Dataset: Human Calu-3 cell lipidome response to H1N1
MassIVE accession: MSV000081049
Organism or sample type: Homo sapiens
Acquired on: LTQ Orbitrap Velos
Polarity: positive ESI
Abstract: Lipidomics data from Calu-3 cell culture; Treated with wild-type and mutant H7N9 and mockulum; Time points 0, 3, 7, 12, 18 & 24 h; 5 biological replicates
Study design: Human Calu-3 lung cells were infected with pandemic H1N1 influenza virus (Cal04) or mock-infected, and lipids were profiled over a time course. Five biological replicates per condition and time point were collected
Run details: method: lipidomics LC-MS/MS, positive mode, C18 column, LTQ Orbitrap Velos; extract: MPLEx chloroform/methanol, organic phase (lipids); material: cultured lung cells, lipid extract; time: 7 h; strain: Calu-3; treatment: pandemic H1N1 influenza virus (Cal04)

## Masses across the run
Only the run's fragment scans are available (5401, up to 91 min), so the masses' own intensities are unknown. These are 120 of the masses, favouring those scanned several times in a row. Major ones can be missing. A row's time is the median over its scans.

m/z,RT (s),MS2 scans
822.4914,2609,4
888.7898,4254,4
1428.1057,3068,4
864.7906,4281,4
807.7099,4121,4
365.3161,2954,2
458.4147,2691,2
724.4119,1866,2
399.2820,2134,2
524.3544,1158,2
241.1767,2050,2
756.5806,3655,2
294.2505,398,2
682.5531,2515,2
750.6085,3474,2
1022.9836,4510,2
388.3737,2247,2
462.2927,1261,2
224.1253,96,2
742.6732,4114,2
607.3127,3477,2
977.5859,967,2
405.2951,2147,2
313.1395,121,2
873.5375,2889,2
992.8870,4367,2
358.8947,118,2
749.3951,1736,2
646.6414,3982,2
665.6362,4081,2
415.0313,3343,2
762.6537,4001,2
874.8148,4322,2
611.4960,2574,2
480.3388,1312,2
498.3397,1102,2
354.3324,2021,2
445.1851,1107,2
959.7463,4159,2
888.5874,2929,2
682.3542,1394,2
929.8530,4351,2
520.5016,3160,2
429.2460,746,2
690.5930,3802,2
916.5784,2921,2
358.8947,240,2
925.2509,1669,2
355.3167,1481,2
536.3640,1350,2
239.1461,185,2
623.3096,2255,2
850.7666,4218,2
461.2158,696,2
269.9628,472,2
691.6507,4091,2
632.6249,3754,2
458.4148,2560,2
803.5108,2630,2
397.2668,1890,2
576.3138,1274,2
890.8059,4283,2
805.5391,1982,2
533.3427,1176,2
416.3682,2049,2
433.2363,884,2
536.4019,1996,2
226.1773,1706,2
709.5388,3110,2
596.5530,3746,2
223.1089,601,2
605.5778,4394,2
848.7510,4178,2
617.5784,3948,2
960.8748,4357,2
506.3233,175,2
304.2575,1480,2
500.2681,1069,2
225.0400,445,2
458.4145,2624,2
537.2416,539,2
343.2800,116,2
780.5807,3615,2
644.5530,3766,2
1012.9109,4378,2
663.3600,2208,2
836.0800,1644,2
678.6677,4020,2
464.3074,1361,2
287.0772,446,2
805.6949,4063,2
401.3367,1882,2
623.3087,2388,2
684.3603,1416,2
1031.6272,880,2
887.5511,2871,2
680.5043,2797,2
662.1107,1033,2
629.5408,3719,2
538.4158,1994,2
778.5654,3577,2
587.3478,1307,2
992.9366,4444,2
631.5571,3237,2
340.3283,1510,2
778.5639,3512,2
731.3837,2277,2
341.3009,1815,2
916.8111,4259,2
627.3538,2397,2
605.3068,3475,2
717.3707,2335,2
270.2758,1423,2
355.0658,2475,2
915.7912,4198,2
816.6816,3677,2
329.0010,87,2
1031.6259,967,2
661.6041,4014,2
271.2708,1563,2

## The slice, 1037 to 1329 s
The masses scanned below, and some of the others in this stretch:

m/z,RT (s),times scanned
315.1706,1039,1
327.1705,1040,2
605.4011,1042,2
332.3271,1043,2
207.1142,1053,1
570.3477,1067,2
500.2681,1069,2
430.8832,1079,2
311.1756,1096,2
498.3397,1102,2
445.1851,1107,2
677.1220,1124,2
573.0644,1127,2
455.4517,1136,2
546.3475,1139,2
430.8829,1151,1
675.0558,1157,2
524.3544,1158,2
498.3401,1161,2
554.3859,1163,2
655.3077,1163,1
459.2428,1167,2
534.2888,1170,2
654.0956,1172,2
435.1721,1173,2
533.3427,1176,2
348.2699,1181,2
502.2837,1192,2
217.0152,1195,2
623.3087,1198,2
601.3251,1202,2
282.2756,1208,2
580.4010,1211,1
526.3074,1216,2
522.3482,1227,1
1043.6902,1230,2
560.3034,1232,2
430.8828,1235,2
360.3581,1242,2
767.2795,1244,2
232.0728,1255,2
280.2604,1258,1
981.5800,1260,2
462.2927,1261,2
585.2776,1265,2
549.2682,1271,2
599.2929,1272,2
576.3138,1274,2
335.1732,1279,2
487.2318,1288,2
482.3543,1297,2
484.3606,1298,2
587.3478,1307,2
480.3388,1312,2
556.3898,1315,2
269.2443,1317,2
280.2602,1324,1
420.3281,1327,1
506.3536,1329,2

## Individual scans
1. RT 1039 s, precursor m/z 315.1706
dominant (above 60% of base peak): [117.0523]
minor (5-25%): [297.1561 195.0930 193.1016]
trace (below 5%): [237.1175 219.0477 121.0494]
Tentative composition C18H23N2O3+. Much of the strong signal is not assigned to this ion.

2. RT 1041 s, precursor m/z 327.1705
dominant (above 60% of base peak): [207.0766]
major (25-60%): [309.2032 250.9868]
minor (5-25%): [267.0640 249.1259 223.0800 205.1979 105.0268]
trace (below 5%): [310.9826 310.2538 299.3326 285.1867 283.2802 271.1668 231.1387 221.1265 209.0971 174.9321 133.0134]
Tentative composition C19H23N2O3+.
Peaks: 207.0766 C10H11N2O3+

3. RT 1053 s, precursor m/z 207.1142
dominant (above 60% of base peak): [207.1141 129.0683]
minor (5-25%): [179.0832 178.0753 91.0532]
Losses from the precursor: C6H6 to 129.0683. Tentative formulas, best first: C14H16Na+, score 0.11. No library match.

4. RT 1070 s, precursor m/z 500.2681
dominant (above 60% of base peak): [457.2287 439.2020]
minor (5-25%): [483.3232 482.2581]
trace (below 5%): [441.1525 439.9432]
Losses from the precursor: H2O to 482.2581. Tentative formulas, best first: C34H34N3O+, score 0.22. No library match.

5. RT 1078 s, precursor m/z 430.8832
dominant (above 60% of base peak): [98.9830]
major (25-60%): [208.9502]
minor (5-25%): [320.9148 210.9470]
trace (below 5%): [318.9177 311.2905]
Reads as inorganic or metal-containing ion.

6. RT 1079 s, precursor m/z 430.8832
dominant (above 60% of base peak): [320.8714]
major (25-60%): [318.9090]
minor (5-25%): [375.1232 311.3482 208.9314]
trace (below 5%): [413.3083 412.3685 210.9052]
Reads as inorganic or metal-containing ion. This scan alone may not settle the call.

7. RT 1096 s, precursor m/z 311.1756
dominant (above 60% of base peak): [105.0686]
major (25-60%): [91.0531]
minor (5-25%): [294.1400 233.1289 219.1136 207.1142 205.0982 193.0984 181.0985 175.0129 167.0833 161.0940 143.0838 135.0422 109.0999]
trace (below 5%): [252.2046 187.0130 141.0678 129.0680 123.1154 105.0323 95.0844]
Tentative composition C19H23N2O2+. This scan alone may not settle the call.

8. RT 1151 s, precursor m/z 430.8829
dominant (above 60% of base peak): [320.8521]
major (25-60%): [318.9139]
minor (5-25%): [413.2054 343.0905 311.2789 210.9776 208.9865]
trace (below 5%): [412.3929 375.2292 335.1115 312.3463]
Reads as inorganic or metal-containing ion. This scan alone may not settle the call.

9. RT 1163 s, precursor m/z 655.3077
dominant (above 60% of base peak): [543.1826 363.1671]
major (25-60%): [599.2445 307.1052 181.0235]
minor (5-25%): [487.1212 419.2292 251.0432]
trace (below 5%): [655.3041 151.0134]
Losses from the precursor: C4H8 to 599.2445. Tentative formulas, best first: C31H47N2O13+, score 0.12. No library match.

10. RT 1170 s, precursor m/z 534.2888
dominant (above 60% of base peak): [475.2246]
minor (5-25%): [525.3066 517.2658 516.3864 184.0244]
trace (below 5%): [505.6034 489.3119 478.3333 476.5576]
No confident formula. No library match.

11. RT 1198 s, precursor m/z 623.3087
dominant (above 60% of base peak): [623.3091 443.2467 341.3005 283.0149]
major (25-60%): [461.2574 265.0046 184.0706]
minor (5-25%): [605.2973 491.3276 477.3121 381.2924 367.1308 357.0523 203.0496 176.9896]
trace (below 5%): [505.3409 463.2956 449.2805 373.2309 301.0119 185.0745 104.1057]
Losses from the precursor: H2O to 605.2973, C6H10O5 to 461.2574, C6H12O6 to 443.2467. No confident formula. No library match.

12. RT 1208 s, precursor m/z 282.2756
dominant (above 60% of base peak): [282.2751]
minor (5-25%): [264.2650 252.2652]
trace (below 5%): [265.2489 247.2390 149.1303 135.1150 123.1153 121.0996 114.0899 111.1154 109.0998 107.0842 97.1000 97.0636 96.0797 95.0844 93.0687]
Losses from the precursor: H2O to 264.2650, CH2O to 252.2652. No confident formula. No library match.

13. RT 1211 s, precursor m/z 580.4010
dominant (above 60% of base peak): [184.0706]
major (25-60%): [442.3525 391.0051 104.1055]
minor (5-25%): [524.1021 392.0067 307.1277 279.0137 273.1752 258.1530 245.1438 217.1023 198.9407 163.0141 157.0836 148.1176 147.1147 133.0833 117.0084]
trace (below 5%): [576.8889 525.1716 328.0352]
Tentative composition C29H59NO8P+. This scan alone may not settle the call.

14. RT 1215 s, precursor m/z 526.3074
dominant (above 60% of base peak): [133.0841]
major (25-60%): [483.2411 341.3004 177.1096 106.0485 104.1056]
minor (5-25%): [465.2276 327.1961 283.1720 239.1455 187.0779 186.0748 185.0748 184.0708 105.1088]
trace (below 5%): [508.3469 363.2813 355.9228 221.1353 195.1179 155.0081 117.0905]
Tentative composition C33H40N3O3+. This scan alone may not settle the call.

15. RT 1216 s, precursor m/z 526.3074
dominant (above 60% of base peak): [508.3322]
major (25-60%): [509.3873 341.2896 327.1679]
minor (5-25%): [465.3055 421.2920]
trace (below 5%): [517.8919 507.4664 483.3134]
Tentative composition C33H40N3O3+. This scan alone may not settle the call. Much of the strong signal is not assigned to this ion.

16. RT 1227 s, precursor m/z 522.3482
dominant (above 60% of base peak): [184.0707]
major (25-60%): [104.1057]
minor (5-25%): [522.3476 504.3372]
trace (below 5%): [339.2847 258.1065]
Losses from the precursor: H2O to 504.3372. No confident formula. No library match.

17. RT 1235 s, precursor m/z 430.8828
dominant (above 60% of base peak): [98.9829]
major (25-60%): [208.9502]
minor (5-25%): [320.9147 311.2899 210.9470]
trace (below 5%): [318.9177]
Reads as inorganic or metal-containing ion.

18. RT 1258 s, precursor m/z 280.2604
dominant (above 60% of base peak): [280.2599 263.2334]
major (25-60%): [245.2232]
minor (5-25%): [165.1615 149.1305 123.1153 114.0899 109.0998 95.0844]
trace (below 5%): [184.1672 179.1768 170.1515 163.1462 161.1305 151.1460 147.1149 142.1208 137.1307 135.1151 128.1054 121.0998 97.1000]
Losses from the precursor: NH3 to 263.2334, H2O + NH3 to 245.2232. No confident formula. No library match.

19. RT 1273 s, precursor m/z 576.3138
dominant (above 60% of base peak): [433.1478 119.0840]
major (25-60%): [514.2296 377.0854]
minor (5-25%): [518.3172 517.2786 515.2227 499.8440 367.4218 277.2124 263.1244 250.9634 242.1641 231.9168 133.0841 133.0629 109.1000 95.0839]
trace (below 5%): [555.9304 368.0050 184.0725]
Tentative formulas, best first: C29H47NNaO9+, score 0.13. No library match.

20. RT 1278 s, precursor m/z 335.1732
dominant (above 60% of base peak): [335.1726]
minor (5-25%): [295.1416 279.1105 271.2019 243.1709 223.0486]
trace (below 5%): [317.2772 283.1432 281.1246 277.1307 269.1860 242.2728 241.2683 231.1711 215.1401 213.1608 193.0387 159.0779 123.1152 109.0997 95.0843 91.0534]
Losses from the precursor: C4H8 to 279.1105. Fragments with one fitting formula: 91.0534 C7H7+. No confident formula. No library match.

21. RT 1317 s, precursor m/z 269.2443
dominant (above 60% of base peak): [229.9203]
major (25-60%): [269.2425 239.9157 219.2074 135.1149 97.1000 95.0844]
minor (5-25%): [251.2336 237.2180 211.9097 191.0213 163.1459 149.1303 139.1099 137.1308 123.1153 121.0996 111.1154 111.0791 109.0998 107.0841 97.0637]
Losses from the precursor: H2O to 251.2336, CH4O to 237.2180. No confident formula. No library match.

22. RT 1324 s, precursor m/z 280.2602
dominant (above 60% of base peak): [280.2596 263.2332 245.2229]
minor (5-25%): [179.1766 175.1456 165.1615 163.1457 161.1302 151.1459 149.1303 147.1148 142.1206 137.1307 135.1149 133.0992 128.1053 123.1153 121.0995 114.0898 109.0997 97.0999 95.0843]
Losses from the precursor: NH3 to 263.2332, H2O + NH3 to 245.2229. No confident formula. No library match.

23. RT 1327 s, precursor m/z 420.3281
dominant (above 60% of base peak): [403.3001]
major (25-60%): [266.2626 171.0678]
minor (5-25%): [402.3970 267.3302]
Losses from the precursor: NH3 to 403.3001. Tentative formulas, best first: C29H42NO+, score 0.60. The first would be C29H41NO as [M+H]+. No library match.

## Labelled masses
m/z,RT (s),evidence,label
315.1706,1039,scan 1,tentatively C18H23N2O3+ (the spectrum may be mixed)
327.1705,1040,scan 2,tentatively C19H23N2O3+
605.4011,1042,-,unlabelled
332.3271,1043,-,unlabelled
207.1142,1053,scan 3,unlabelled
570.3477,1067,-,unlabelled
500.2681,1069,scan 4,unlabelled
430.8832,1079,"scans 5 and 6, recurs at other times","probably an inorganic or metal-containing ion (perhaps background, or a peak's tail)"
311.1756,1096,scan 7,tentatively C19H23N2O2+
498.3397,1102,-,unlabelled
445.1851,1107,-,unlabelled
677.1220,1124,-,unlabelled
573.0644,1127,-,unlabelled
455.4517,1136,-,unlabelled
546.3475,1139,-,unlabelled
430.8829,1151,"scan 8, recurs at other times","probably an inorganic or metal-containing ion (perhaps background, or a peak's tail)"
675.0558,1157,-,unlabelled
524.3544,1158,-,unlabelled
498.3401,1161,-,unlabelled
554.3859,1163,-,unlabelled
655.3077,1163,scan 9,unlabelled
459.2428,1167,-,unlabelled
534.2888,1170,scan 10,unlabelled
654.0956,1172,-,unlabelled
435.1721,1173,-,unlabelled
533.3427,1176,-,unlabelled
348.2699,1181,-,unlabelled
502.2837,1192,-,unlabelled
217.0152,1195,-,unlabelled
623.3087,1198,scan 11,unlabelled
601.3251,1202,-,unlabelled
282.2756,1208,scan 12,unlabelled
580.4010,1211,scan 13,tentatively C29H59NO8P+
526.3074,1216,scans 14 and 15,tentatively C33H40N3O3+
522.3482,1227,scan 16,unlabelled
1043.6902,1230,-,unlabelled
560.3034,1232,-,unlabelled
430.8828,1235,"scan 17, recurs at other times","probably an inorganic or metal-containing ion (perhaps background, or a peak's tail)"
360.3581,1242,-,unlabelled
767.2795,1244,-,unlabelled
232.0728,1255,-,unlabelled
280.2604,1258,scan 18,unlabelled
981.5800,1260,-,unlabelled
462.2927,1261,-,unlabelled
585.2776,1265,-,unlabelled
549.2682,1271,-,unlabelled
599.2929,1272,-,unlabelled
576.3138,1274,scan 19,unlabelled
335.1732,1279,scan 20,unlabelled
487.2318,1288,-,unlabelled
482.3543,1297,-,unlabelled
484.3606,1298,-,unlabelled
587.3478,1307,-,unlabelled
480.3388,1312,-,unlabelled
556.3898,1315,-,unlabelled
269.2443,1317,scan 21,unlabelled
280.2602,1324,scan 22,unlabelled
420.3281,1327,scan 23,unlabelled
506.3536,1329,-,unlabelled